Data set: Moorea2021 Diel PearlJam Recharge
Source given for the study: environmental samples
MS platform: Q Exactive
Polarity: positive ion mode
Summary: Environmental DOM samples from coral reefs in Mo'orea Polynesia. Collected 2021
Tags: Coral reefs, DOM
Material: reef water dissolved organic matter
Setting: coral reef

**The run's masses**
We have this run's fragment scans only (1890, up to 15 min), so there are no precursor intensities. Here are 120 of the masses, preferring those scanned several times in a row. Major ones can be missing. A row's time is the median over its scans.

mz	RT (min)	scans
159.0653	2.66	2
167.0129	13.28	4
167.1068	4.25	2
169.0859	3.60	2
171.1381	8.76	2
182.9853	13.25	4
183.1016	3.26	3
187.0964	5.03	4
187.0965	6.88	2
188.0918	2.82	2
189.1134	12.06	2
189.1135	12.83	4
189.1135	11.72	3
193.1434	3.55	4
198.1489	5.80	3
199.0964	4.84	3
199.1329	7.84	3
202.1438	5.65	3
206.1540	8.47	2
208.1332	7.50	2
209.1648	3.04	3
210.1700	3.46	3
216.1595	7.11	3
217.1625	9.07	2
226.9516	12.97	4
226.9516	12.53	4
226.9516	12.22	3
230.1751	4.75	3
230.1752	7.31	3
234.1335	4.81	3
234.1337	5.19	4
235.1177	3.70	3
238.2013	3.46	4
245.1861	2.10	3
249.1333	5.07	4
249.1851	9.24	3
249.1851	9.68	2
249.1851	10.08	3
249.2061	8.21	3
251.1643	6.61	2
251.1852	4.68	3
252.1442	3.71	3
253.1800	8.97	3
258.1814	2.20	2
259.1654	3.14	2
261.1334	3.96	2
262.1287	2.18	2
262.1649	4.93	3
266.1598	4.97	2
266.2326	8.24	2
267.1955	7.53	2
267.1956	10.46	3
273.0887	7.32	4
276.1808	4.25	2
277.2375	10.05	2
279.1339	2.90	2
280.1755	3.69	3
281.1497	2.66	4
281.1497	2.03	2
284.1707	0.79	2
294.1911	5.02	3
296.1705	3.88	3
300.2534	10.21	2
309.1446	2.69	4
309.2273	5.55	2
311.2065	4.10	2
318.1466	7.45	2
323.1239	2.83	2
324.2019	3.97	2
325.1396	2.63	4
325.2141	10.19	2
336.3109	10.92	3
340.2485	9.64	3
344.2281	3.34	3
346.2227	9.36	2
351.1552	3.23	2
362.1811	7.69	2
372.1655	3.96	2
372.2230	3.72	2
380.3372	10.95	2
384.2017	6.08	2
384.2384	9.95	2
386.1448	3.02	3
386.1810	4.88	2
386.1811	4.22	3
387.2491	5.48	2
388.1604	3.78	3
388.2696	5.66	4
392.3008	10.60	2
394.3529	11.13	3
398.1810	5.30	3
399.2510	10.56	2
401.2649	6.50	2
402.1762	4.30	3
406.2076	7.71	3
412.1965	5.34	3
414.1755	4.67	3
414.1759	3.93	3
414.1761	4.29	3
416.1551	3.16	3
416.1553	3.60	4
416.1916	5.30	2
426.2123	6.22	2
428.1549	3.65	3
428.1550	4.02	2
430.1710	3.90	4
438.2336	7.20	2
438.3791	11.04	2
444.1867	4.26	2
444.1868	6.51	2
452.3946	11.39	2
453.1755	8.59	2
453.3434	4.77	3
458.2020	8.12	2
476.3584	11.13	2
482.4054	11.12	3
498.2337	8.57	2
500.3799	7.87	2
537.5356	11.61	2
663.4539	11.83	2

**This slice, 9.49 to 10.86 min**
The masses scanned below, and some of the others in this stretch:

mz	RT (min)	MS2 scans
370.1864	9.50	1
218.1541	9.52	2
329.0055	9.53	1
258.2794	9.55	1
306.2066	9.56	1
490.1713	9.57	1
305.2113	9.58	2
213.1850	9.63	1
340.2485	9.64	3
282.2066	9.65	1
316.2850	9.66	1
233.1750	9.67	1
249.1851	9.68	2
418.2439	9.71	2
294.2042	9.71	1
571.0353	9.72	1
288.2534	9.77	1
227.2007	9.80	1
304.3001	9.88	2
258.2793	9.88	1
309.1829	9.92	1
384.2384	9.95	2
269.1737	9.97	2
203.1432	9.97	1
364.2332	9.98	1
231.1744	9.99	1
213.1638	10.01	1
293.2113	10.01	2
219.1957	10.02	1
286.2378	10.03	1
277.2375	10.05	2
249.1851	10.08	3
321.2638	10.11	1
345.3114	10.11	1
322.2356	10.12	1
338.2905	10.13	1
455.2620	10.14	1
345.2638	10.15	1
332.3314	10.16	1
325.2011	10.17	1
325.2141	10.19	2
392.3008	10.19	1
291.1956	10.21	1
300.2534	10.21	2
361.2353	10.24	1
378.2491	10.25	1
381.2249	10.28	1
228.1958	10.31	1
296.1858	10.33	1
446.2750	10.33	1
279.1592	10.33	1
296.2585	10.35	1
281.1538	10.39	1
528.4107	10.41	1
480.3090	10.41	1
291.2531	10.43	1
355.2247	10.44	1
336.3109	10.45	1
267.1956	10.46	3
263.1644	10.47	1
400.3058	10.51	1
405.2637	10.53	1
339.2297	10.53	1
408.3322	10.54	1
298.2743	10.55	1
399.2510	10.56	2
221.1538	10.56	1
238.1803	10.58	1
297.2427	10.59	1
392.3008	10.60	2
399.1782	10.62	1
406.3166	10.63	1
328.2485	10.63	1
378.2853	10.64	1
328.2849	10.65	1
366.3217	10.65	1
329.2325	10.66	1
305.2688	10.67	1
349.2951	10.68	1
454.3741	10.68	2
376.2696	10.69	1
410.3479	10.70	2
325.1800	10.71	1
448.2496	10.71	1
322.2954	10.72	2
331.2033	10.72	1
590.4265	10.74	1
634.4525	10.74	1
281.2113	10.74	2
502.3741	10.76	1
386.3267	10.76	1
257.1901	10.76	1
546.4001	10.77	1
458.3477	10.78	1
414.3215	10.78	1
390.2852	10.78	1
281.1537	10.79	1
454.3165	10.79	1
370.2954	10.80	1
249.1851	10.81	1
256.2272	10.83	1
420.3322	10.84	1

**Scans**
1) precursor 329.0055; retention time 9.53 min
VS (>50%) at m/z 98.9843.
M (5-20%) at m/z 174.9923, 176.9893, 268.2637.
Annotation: Best ion formula, uncertain: C9H19Cl3O4P+. What was isolated is the M+2 isotope of that ion.

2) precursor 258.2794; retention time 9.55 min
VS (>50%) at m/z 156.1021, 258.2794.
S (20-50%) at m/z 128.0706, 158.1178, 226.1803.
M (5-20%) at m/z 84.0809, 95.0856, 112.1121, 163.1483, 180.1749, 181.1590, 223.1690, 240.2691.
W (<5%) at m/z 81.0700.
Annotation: Best ion formula, uncertain: C16H36NO+. A better scan would help confirm this. Much of the strong signal is not assigned to this ion.

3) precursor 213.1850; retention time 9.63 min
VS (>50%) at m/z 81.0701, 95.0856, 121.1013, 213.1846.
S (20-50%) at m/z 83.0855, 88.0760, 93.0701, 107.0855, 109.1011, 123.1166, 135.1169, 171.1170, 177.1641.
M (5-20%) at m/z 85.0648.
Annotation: Likely formula C13H24O2 ([M+H]+, ion C13H25O2+).
Annotated peaks: 213.1846 precursor; 177.1641 C13H21+ loss of 2 H2O; 135.1169 C10H15+; 123.1166 C9H15+ loss of C4H10O2; 109.1011 C8H13+ loss of C5H12O2; 107.0855 C8H11+; 95.0856 C7H11+ loss of C6H14O2; 93.0701 C7H9+; 85.0648 C5H9O+ loss of C8H16O; 83.0855 C6H11+ loss of C7H14O2; 81.0701 C6H9+ loss of C7H16O2

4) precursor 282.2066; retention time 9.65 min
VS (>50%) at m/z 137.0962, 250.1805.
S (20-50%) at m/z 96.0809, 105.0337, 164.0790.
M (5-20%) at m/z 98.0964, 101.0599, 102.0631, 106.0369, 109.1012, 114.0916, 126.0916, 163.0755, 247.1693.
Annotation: Best ion formula, uncertain: C16H28NO3+.
Annotated peaks: 250.1805 C15H24NO2+ loss of CH4O; 247.1693 C16H23O2+ loss of H2O + NH3; 137.0962 C9H13O+ loss of C7H15NO2; 126.0916 C7H12NO+ loss of C9H16O2; 114.0916 C6H12NO+ loss of C10H16O2; 109.1012 C8H13+ loss of C8H15NO3; 105.0337 C7H5O+; 101.0599 C5H9O2+ loss of C11H19NO; 98.0964 C6H12N+ loss of C10H16O3; 96.0809 C6H10N+ loss of C10H18O3

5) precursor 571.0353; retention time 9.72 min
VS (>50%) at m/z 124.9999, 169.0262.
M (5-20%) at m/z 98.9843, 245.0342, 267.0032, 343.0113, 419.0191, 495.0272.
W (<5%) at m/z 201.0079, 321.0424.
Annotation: Likely formula C16H32Cl4O9P2 ([M+H]+, ion C16H33Cl4O9P2+). Likely class: Organic phosphoric acids and derivatives.
Chance of each structure for C16H32Cl4O9P2 [M+H]+: CC(Cl)COP(=O)(OCCOCCOP(=O)(OCC(C)Cl)OCC(C)Cl)OCC(C)Cl: 22%; CC(CCl)OP(=O)(OCCOCCOP(=O)(OC(C)CCl)OC(C)CCl)OC(C)CCl: 19%; O=P(OCCCCl)(OCCCCl)OCCOCCOP(=O)(OCCCCl)OCCCCl: 4%; not listed: 55%

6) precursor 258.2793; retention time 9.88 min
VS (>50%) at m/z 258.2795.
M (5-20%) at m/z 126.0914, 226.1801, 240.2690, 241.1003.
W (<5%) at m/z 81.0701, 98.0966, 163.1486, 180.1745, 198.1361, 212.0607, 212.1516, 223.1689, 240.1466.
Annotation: Best ion formula, uncertain: C16H36NO+.

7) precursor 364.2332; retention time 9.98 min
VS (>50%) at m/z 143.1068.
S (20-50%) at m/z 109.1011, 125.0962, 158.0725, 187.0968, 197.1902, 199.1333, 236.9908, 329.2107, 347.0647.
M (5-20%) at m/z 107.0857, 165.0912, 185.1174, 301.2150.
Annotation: Best ion formula, uncertain: C17H34NO7+.
Annotated peaks: 199.1333 C11H19O3+ loss of C6H15NO4; 197.1902 C13H25O+ loss of C4H9NO6; 187.0968 C9H15O4+ loss of C8H19NO3; 185.1174 C10H17O3+ loss of C7H17NO4; 165.0912 C10H13O2+; 158.0725 C11H10O+•; 143.1068 C8H15O2+; 125.0962 C8H13O+; 109.1011 C8H13+; 107.0857 C8H11+

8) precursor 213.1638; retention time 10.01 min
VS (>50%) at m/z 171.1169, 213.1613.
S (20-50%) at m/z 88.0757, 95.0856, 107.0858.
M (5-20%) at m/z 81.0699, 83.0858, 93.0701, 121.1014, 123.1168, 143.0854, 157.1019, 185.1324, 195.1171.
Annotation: Neutral losses: C2H4 to 185.1324, C3H6 to 171.1169, C4H8 to 157.1019. Fragments with one fitting formula: 171.1169 C13H15+, 157.1019 C12H13+, 143.0854 C11H11+, 121.1014 C9H13+, 107.0858 C8H11+, 95.0856 C7H11+, 93.0701 C7H9+, 83.0858 C6H11+, 81.0699 C6H9+.

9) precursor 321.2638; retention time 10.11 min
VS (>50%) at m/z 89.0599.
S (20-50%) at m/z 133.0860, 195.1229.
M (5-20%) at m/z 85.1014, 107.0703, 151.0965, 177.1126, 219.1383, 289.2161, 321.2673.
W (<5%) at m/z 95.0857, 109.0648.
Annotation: [M+H]+ of C17H36O5; a weak lead is 2-[2-[2-(2-nonoxyethoxy)ethoxy]ethoxy]ethanol, CCCCCCCCCOCCOCCOCCOCCO or something close to it. Likely class: Organooxygen compounds.
Annotated peaks: 321.2673 precursor; 195.1229 C8H19O5+ loss of C9H18; 151.0965 C6H15O4+ loss of C11H22O; 107.0703 C4H11O3+; 85.1014 C6H13+
Chance of each structure for C17H36O5 [M+H]+: 2-[2-[2-(2-nonoxyethoxy)ethoxy]ethoxy]ethanol, CCCCCCCCCOCCOCCOCCOCCO: 20%; not listed: 80%

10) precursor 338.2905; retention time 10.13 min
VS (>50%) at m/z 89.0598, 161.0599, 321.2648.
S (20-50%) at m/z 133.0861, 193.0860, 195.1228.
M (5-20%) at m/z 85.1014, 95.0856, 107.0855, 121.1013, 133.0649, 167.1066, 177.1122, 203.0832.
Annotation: Elutes with scan 9, and together they fit one molecule, C17H36O5, as [M+H]+ there and [M+NH4]+ here. Going by this scan only: Neutral losses: NH3 to 321.2648. Fragments with one fitting formula: 133.0861 C6H13O3+, 121.1013 C9H13+, 107.0855 C8H11+, 95.0856 C7H11+, 89.0598 C4H9O2+, 85.1014 C6H13+. Commonly read as 133.0861 (polyethylene glycol unit), 89.0598 (polyethylene glycol unit), though other structures fit.

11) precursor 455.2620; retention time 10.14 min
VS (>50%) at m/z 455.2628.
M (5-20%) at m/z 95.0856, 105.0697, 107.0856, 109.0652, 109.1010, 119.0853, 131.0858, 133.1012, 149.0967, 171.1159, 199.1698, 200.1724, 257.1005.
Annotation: Likely formula C22H40O8 ([M+Na]+, ion C22H40NaO8+). This ion alone may not settle the call.
Annotated peaks: 455.2628 precursor; 257.1005 C10H18NaO6+ loss of C12H22O2; 199.1698 C12H23O2+; 149.0967 C10H13O+; 133.1012 C10H13+; 131.0858 C10H11+; 119.0853 C9H11+; 109.1010 C8H13+; 109.0652 C7H9O+; 107.0856 C8H11+; 105.0697 C8H9+; 95.0856 C7H11+

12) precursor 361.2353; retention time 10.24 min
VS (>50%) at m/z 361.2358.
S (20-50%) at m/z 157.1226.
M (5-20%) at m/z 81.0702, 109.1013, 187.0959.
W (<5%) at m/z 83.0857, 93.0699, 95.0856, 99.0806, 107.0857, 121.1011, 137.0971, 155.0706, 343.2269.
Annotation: Best ion formula, uncertain: C20H34NaO4+.
Annotated peaks: 361.2358 precursor; 187.0959 C9H15O4+ loss of C11H19Na; 157.1226 C9H17O2+; 155.0706 C8H11O3+; 137.0971 C9H13O+; 121.1011 C9H13+; 109.1013 C8H13+; 107.0857 C8H11+; 99.0806 C6H11O+; 95.0856 C7H11+; 93.0699 C7H9+; 83.0857 C6H11+; 81.0702 C6H9+

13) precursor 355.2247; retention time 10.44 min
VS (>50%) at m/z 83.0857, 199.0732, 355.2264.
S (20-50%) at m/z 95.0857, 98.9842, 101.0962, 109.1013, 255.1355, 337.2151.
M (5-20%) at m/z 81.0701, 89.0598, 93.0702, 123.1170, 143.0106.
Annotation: Best ion formula, uncertain: C21H32NaO3+. A better scan would help confirm this.
Annotated peaks: 355.2264 precursor; 337.2151 C21H30NaO2+ loss of H2O; 255.1355 C15H20NaO2+ loss of C6H12O; 199.0732 C11H12NaO2+ loss of C10H20O; 143.0106 C7H4NaO2+; 123.1170 C9H15+; 109.1013 C8H13+; 101.0962 C6H13O+; 95.0857 C7H11+; 93.0702 C7H9+; 83.0857 C6H11+; 81.0701 C6H9+

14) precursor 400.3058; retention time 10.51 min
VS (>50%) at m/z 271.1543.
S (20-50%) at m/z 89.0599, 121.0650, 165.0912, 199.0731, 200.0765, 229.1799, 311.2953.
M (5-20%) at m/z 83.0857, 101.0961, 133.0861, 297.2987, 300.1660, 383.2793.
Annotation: [M+NH4]+ of C22H38O5; a weak lead is Triton X-45(n=4), CC(C)(C)CC(C)(C)c1ccc(OCCOCCOCCOCCO)cc1 or something close to it.
Annotated peaks: 383.2793 C22H39O5+ loss of NH3; 311.2953 C20H39O2+ loss of C2H3NO3; 271.1543 C14H23O5+ loss of C8H19N; 229.1799 C13H25O3+ loss of C9H17NO2; 165.0912 C10H13O2+; 121.0650 C8H9O+; 101.0961 C6H13O+; 83.0857 C6H11+
Chance of each structure for C22H38O5 [M+NH4]+: Triton X-45(n=4), CC(C)(C)CC(C)(C)c1ccc(OCCOCCOCCOCCO)cc1: 35%; not listed: 65%

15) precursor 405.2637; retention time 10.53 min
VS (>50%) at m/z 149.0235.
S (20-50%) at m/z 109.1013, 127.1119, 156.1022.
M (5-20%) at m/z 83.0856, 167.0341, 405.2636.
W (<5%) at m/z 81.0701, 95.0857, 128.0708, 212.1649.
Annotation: Likely formula C24H36O5 ([M+H]+, ion C24H37O5+). Likely class: Benzene and substituted derivatives.
Annotated peaks: 405.2636 precursor; 167.0341 C8H7O4+; 149.0235 C8H5O3+; 127.1119 C8H15O+; 109.1013 C8H13+; 83.0856 C6H11+
Chance of each structure for C24H36O5 [M+H]+: 2-O-octanoyl 1-O-octyl benzene-1,2-dicarboxylate, CCCCCCCCOC(=O)c1ccccc1C(=O)OC(=O)CCCCCCC: 7%; CCCCC(CC)COC(=O)c1ccccc1C(=O)OCC(CC)CCC(C)=O (in silico): 5%; CCCCCCCCOC(=O)c1ccccc1C(=O)OCCCCCCCC=O (in silico): 3%; not listed: 85%

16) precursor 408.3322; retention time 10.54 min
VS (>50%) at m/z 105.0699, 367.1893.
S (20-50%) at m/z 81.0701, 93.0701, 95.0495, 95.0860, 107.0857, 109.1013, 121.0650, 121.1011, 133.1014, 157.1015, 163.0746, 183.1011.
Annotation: Fragments with one fitting formula: 157.1015 C12H13+, 133.1014 C10H13+, 121.1011 C9H13+, 121.0650 C8H9O+, 109.1013 C8H13+, 107.0857 C8H11+, 105.0699 C8H9+, 95.0860 C7H11+, 95.0495 C6H7O+, 93.0701 C7H9+, 81.0701 C6H9+.

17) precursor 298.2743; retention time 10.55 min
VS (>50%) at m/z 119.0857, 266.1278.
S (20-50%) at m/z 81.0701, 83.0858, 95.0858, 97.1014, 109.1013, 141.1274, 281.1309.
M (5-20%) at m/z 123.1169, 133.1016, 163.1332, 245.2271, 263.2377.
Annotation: The ion is C18H36NO2+.
Annotated peaks: 263.2377 C18H31O+ loss of H2O + NH3; 245.2271 C18H29+ loss of 2 H2O + NH3; 141.1274 C9H17O+ loss of C9H19NO; 133.1016 C10H13+; 123.1169 C9H15+ loss of C9H21NO2; 119.0857 C9H11+; 109.1013 C8H13+ loss of C10H23NO2; 97.1014 C7H13+; 95.0858 C7H11+; 83.0858 C6H11+; 81.0701 C6H9+

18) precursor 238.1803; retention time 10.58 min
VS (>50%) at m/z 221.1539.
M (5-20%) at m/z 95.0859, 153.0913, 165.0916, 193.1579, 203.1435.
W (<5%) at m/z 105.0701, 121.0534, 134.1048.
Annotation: The ion is C14H24NO2+.
Annotated peaks: 221.1539 C14H21O2+ loss of NH3; 203.1435 C14H19O+ loss of H2O + NH3; 165.0916 C10H13O2+ loss of C4H11N; 153.0913 C9H13O2+ loss of C5H11N; 105.0701 C8H9+ loss of C6H15NO2; 95.0859 C7H11+ loss of C7H13NO2
Chance of each structure for C14H23NO2 [M+H]+: CC1=C(CNCCCC(=O)O)C(C)(C)CC=C1: 14%; not listed: 86%

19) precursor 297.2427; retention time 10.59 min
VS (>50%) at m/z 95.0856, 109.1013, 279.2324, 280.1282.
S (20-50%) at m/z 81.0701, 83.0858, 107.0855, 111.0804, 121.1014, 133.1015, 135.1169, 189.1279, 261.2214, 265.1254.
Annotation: The ion is C18H33O3+.
Annotated peaks: 279.2324 C18H31O2+ loss of H2O; 261.2214 C18H29O+ loss of 2 H2O; 135.1169 C10H15+ loss of C8H18O3; 133.1015 C10H13+; 121.1014 C9H13+ loss of C9H20O3; 111.0804 C7H11O+ loss of C11H22O2; 109.1013 C8H13+ loss of C10H20O3; 107.0855 C8H11+ loss of C10H22O3; 95.0856 C7H11+; 83.0858 C6H11+; 81.0701 C6H9+

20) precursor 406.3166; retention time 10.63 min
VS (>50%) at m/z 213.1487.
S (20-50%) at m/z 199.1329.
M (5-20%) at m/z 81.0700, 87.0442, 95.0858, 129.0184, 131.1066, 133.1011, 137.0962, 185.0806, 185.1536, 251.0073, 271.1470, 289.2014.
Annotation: The ion is C21H44NO6+.
Annotated peaks: 289.2014 C15H29O5+ loss of C6H15NO; 213.1487 C12H21O3+; 199.1329 C11H19O3+; 185.1536 C11H21O2+; 185.0806 C9H13O4+; 137.0962 C9H13O+; 133.1011 C10H13+; 131.1066 C7H15O2+; 129.0184 C5H5O4+; 95.0858 C7H11+; 87.0442 C4H7O2+; 81.0700 C6H9+

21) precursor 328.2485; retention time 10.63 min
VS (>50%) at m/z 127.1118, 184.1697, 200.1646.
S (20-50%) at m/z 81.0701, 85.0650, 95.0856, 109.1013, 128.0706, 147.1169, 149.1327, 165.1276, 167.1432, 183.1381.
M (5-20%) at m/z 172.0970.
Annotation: The ion is C18H34NO4+.
Annotated peaks: 200.1646 C11H22NO2+ loss of C7H12O2; 184.1697 C11H22NO+ loss of C7H12O3; 183.1381 C11H19O2+ loss of C7H15NO2; 172.0970 C8H14NO3+ loss of C10H20O; 167.1432 C11H19O+ loss of C7H15NO3; 165.1276 C11H17O+ loss of C7H17NO3; 149.1327 C11H17+ loss of C7H17NO4; 147.1169 C11H15+; 128.0706 C6H10NO2+; 127.1118 C8H15O+; 109.1013 C8H13+; 95.0856 C7H11+; 85.0650 C5H9O+; 81.0701 C6H9+

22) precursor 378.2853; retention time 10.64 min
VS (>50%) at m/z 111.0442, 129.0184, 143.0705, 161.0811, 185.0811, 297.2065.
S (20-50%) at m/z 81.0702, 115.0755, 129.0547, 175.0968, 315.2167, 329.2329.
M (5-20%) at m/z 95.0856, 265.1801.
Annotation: Likely formula C19H36O6 ([M+NH4]+, ion C19H40NO6+).
Annotated peaks: 329.2329 C18H33O5+; 315.2167 C17H31O5+; 297.2065 C17H29O4+; 265.1801 C16H25O3+; 185.0811 C9H13O4+; 175.0968 C8H15O4+; 161.0811 C7H13O4+; 143.0705 C7H11O3+; 129.0547 C6H9O3+; 129.0184 C5H5O4+; 115.0755 C6H11O2+; 111.0442 C6H7O2+; 95.0856 C7H11+; 81.0702 C6H9+

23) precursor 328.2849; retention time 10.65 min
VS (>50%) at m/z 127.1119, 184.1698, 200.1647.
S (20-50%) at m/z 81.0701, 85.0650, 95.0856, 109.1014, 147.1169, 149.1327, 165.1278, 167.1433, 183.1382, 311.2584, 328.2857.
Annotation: The ion is C19H38NO3+.
Annotated peaks: 328.2857 precursor; 311.2584 C19H35O3+ loss of NH3; 200.1647 C11H22NO2+ loss of C8H16O; 184.1698 C11H22NO+ loss of C8H16O2; 183.1382 C11H19O2+ loss of C8H19NO; 167.1433 C11H19O+ loss of C8H19NO2; 165.1278 C11H17O+; 149.1327 C11H17+; 147.1169 C11H15+; 127.1119 C8H15O+; 109.1014 C8H13+; 95.0856 C7H11+; 85.0650 C5H9O+; 81.0701 C6H9+

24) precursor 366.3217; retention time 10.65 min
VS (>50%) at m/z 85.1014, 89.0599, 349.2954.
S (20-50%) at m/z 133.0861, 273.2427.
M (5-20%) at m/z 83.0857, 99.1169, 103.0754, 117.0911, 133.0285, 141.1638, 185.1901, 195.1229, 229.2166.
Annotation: Likely formula C19H40O5 ([M+NH4]+, ion C19H44NO5+).
Annotated peaks: 349.2954 C19H41O5+ loss of NH3; 273.2427 C16H33O3+; 195.1229 C8H19O5+ loss of C11H25N; 185.1901 C12H25O+; 141.1638 C10H21+; 117.0911 C6H13O2+; 103.0754 C5H11O2+; 99.1169 C7H15+; 85.1014 C6H13+; 83.0857 C6H11+

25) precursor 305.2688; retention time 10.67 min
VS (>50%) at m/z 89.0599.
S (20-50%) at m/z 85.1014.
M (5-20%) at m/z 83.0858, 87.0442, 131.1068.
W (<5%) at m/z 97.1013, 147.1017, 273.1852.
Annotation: Likely formula C17H36O4 ([M+H]+, ion C17H37O4+). Likely class: Organooxygen compounds.
Annotated peaks: 131.1068 C7H15O2+ loss of C10H22O2; 87.0442 C4H7O2+; 85.1014 C6H13+; 83.0858 C6H11+
Chance of each structure for C17H36O4 [M+H]+: CCCCCCCCCCOCCOCCOCC(C)O (in silico): 17%; CCCCCCCCCCOCCOCCOCCCO (in silico): 3%; not listed: 80%

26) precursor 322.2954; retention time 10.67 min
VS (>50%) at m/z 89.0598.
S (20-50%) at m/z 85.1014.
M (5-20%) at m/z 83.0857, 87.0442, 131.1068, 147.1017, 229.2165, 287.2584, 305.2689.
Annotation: Comes out with scan 25, and together they fit one molecule, C17H36O4, as [M+H]+ there and [M+NH4]+ here. The ion is then C17H40NO4+.
Annotated peaks: 305.2689 C17H37O4+ loss of NH3; 287.2584 C17H35O3+ loss of H2O + NH3; 229.2165 C14H29O2+; 147.1017 C7H15O3+; 131.1068 C7H15O2+; 87.0442 C4H7O2+; 85.1014 C6H13+; 83.0857 C6H11+
Chance of each structure for C17H36O4 [M+NH4]+: CCCCCCCCCCOCCOCCOCC(C)O (in silico): 16%; not listed: 84%

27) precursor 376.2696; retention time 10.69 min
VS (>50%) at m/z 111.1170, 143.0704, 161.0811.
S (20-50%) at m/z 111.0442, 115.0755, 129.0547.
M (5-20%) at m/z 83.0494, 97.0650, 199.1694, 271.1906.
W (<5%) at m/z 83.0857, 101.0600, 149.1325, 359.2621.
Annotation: Likely formula C19H34O6 ([M+NH4]+, ion C19H38NO6+). Likely class: Fatty Acyls.
Annotated peaks: 271.1906 C15H27O4+ loss of C4H11NO2; 199.1694 C12H23O2+ loss of C7H15NO4; 161.0811 C7H13O4+; 143.0704 C7H11O3+; 129.0547 C6H9O3+; 115.0755 C6H11O2+; 111.1170 C8H15+; 111.0442 C6H7O2+; 97.0650 C6H9O+; 83.0857 C6H11+; 83.0494 C5H7O+

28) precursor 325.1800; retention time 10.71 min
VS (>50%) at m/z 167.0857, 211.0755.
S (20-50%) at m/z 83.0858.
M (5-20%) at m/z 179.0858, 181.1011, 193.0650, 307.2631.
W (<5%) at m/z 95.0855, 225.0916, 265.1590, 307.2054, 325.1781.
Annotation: The ion is C21H25O3+.
Annotated peaks: 325.1781 precursor; 225.0916 C15H13O2+ loss of C6H12O; 211.0755 C14H11O2+ loss of C7H14O; 193.0650 C14H9O+ loss of C7H16O2; 181.1011 C14H13+ loss of C7H12O3; 179.0858 C14H11+ loss of C7H14O3; 167.0857 C13H11+ loss of C8H14O3; 83.0858 C6H11+

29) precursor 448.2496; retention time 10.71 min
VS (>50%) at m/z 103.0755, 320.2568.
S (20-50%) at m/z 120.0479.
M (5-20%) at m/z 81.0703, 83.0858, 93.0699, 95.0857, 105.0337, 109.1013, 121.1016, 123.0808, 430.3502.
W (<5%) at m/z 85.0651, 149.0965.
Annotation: Fragments with one fitting formula: 123.0808 C8H11O+, 121.1016 C9H13+, 109.1013 C8H13+, 103.0755 C5H11O2+, 95.0857 C7H11+, 93.0699 C7H9+, 83.0858 C6H11+, 81.0703 C6H9+.

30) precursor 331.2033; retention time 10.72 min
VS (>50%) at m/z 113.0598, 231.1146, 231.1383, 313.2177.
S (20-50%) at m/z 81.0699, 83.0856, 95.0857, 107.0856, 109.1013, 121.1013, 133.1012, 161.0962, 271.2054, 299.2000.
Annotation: Ranked ion formulas (unconfirmed): C17H32O4P+ 0.12. Fragments with one fitting formula: 133.1012 C10H13+, 121.1013 C9H13+, 113.0598 C6H9O2+, 109.1013 C8H13+, 107.0856 C8H11+, 95.0857 C7H11+, 83.0856 C6H11+, 81.0699 C6H9+.

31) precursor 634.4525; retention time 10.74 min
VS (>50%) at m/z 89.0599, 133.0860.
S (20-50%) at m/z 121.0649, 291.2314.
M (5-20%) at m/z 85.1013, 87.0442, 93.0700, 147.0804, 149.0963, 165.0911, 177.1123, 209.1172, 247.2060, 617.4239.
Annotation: [M+NH4]+ of Nonoxynol-9 (C33H60O10); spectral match. CCCCCCCCCc1ccc(OCCOCCOCCOCCOCCOCCOCCOCCOCCO)cc1. Class: Benzenoids > Phenol ethers.
Annotated peaks: 291.2314 C19H31O2+ (*CCOCCOc1ccc(CCCCCCCCC)cc1); 247.2060 C17H27O+ (*CCOc1ccc(CCCCCCCCC)cc1); 209.1172 C12H17O3+; 177.1123 C8H17O4+ (*CCOCCOCCOCCO); 165.0911 C10H13O2+; 149.0963 C10H13O+; 147.0804 C10H11O+; 133.0860 C6H13O3+ (*CCOCCOCCO); 121.0649 C8H9O+; 93.0700 C7H9+; 89.0599 C4H9O2+ (*CCOCCO); 87.0442 C4H7O2+; 85.1013 C6H13+ (*CCCCCC)

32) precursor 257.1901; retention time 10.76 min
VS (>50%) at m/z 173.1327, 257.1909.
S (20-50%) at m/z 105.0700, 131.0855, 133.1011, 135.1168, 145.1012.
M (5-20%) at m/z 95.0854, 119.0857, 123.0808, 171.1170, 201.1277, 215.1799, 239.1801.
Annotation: The ion is C18H25O+.
Annotated peaks: 257.1909 precursor; 239.1801 C18H23+ loss of H2O; 215.1799 C16H23+ loss of C2H2O; 201.1277 C14H17O+ loss of C4H8; 173.1327 C13H17+ loss of C5H8O; 171.1170 C13H15+ loss of C5H10O; 145.1012 C11H13+ loss of C7H12O; 135.1168 C10H15+ loss of C8H10O; 133.1011 C10H13+ loss of C8H12O; 131.0855 C10H11+ loss of C8H14O; 123.0808 C8H11O+ loss of C10H14; 119.0857 C9H11+ loss of C9H14O; 105.0700 C8H9+ loss of C10H16O; 95.0854 C7H11+ loss of C11H14O

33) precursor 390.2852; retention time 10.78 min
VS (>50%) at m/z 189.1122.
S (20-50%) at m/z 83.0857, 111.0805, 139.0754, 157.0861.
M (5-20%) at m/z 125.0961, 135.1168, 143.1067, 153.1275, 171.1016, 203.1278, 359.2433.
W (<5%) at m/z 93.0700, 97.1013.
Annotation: The ion is C20H40NO6+.
Annotated peaks: 359.2433 C19H35O6+ loss of CH5N; 203.1278 C10H19O4+ loss of C10H21NO2; 189.1122 C9H17O4+; 171.1016 C9H15O3+; 157.0861 C8H13O3+; 153.1275 C10H17O+; 143.1067 C8H15O2+; 139.0754 C8H11O2+; 135.1168 C10H15+; 125.0961 C8H13O+; 111.0805 C7H11O+; 97.1013 C7H13+; 93.0700 C7H9+; 83.0857 C6H11+

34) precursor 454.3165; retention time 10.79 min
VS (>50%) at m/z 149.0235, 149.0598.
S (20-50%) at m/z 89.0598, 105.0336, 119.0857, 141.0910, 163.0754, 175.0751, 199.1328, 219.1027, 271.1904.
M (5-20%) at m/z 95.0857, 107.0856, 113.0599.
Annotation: Likely formula C25H40O6 ([M+NH4]+, ion C25H44NO6+).
Annotated peaks: 271.1904 C15H27O4+ loss of C10H17NO2; 219.1027 C13H15O3+; 199.1328 C11H19O3+; 175.0751 C11H11O2+; 163.0754 C10H11O2+; 149.0598 C9H9O2+; 149.0235 C8H5O3+; 141.0910 C8H13O2+; 119.0857 C9H11+; 113.0599 C6H9O2+; 107.0856 C8H11+; 105.0336 C7H5O+; 95.0857 C7H11+

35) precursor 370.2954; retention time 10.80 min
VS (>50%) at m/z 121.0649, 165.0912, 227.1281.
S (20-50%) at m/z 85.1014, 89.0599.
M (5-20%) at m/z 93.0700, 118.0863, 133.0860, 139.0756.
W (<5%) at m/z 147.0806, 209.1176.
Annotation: The ion is C21H40NO4+.
Annotated peaks: 227.1281 C12H19O4+ loss of C9H21N; 165.0912 C10H13O2+; 139.0756 C8H11O2+; 121.0649 C8H9O+; 93.0700 C7H9+; 85.1014 C6H13+

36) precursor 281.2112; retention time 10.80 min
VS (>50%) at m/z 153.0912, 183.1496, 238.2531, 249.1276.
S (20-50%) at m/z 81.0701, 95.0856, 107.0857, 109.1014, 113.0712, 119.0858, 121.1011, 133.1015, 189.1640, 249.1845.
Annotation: Neutral losses: CH4O to 249.1845. Fragments with one fitting formula: 153.0912 C9H13O2+, 133.1015 C10H13+, 121.1011 C9H13+, 119.0858 C9H11+, 109.1014 C8H13+, 107.0857 C8H11+, 95.0856 C7H11+, 81.0701 C6H9+.

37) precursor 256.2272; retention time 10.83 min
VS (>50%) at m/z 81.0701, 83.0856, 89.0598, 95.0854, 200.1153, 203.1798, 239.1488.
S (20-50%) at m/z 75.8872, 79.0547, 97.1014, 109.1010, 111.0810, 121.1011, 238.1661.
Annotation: The ion is C15H30NO2+.
Annotated peaks: 203.1798 C15H23+ loss of 2 H2O + NH3; 121.1011 C9H13+; 111.0810 C7H11O+ loss of C8H19NO; 109.1010 C8H13+ loss of C7H17NO2; 97.1014 C7H13+ loss of C8H17NO2; 95.0854 C7H11+ loss of C8H19NO2; 83.0856 C6H11+ loss of C9H19NO2; 81.0701 C6H9+ loss of C9H21NO2; 79.0547 C6H7+

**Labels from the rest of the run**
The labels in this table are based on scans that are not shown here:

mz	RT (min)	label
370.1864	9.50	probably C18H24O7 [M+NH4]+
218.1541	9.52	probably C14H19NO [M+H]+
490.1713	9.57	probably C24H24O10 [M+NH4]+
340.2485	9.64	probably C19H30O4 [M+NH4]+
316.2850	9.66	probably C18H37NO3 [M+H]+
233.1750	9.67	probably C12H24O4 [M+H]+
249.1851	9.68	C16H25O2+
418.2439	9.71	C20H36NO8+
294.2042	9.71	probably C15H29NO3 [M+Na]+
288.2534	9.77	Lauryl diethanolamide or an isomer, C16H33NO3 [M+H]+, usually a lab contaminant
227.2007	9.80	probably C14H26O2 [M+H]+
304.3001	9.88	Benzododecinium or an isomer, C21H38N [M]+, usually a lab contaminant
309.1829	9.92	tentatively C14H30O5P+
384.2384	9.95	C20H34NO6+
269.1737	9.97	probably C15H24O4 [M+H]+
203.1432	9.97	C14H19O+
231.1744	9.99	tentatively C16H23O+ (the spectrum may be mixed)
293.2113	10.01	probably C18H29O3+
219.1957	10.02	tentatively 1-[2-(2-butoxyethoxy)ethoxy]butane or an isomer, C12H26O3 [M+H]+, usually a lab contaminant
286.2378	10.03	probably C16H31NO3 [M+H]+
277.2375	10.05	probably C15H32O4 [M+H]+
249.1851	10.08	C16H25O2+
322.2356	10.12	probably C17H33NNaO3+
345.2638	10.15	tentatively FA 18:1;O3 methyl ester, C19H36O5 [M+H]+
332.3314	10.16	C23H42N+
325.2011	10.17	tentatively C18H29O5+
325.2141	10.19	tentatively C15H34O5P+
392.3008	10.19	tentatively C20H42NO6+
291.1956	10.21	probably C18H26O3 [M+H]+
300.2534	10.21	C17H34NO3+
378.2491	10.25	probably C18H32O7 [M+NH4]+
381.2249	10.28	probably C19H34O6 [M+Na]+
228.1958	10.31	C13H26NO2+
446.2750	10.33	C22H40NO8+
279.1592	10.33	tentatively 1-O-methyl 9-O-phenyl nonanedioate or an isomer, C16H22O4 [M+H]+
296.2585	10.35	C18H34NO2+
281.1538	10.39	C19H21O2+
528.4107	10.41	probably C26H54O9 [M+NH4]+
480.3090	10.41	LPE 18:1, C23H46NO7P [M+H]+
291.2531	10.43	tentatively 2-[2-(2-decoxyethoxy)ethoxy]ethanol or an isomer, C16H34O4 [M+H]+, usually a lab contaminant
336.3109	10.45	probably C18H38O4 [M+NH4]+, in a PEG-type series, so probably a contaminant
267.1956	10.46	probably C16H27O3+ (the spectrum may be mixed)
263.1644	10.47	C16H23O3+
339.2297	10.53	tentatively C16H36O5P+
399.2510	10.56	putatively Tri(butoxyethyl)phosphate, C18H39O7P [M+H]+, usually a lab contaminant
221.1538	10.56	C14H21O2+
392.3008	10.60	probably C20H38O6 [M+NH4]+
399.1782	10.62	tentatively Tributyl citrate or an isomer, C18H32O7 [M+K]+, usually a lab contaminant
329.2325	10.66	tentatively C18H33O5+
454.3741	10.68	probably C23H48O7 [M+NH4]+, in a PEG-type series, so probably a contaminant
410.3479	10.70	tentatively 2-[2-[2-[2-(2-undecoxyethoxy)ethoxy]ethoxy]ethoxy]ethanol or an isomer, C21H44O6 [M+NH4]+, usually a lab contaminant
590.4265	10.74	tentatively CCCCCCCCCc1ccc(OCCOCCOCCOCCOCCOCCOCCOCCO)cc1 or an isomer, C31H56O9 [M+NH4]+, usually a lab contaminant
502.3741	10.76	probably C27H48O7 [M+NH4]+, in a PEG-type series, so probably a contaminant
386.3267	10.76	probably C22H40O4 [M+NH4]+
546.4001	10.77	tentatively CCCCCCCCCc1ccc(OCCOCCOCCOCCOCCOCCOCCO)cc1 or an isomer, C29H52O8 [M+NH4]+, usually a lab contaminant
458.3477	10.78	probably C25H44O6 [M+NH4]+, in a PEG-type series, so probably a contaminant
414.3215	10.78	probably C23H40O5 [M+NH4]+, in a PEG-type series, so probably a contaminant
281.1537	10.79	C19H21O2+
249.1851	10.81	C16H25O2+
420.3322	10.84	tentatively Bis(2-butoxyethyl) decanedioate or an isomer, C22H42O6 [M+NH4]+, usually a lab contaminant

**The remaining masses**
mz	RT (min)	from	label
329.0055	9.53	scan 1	perhaps an isotope peak of C9H19Cl3O4P+
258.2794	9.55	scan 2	tentatively C16H36NO+ (the spectrum may be mixed)
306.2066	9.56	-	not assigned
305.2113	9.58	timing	probably [M+H-H2O]+ of the molecule that gives 340.2485 (C19H30O4)
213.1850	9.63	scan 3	probably C13H24O2 [M+H]+
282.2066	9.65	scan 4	tentatively C16H28NO3+
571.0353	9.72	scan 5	probably C16H32Cl4O9P2 [M+H]+
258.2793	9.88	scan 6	tentatively C16H36NO+
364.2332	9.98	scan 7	tentatively C17H34NO7+
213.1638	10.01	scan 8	not assigned
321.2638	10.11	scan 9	tentatively 2-[2-[2-(2-nonoxyethoxy)ethoxy]ethoxy]ethanol or an isomer, C17H36O5 [M+H]+, usually a lab contaminant
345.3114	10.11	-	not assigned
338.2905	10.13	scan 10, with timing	probably [M+NH4]+ of the molecule that gives 321.2638 (C17H36O5), usually a lab contaminant
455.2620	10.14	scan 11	probably C22H40O8 [M+Na]+
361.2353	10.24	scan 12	tentatively C20H34NaO4+
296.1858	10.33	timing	probably [M+NH4]+ of the molecule that gives 279.1592 (tentatively 1-O-methyl 9-O-phenyl nonanedioate or an isomer)
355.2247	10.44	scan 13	tentatively C21H32NaO3+
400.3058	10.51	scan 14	tentatively Triton X-45(n=4) or an isomer, C22H38O5 [M+NH4]+, usually a lab contaminant
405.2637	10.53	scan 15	probably C24H36O5 [M+H]+
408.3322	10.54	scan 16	not assigned
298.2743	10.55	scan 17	C18H36NO2+
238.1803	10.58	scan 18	C14H24NO2+
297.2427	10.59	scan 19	C18H33O3+
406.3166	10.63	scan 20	C21H44NO6+
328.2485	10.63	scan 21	C18H34NO4+
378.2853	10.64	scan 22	probably C19H36O6 [M+NH4]+
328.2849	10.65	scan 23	C19H38NO3+
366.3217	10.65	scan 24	probably C19H40O5 [M+NH4]+, in a PEG-type series, so probably a contaminant
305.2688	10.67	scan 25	probably C17H36O4 [M+H]+
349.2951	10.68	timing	probably [M+H]+ of the molecule that gives 366.3217 (C19H40O5), in a PEG-type series, so probably a contaminant
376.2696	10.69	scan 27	probably C19H34O6 [M+NH4]+
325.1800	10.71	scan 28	C21H25O3+
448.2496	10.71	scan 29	not assigned
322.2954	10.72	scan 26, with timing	probably [M+NH4]+ of the molecule that gives 305.2688 (C17H36O4)
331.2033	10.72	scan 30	not assigned
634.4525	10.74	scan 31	putatively Nonoxynol-9, C33H60O10 [M+NH4]+, usually a lab contaminant
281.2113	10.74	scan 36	not assigned
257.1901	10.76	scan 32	C18H25O+
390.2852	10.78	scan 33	C20H40NO6+
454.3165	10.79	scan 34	probably C25H40O6 [M+NH4]+
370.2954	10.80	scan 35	C21H40NO4+, in a PEG-type series, so probably a contaminant
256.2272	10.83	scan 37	C15H30NO2+

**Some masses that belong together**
- At 9.64 min, 2 masses probably come from one molecule, C19H30O4: 340.2485 [M+NH4]+ and 305.2113 [M+H-H2O]+.
- At 10.11 min, 2 masses probably come from one molecule, tentatively 2-[2-[2-(2-nonoxyethoxy)ethoxy]ethoxy]ethanol or an isomer (C17H36O5), usually a lab contaminant: 321.2638 [M+H]+ and 338.2905 [M+NH4]+.
- At 10.33 min, 2 masses probably come from one molecule, tentatively 1-O-methyl 9-O-phenyl nonanedioate or an isomer (C16H22O4): 279.1592 [M+H]+ and 296.1858 [M+NH4]+.
- At 10.65 min, 2 masses probably come from one molecule, C19H40O5, in a PEG-type series, so probably a contaminant: 366.3217 [M+NH4]+ and 349.2951 [M+H]+.
- At 10.67 min, 2 masses probably come from one molecule, C17H36O4: 305.2688 [M+H]+ and 322.2954 [M+NH4]+.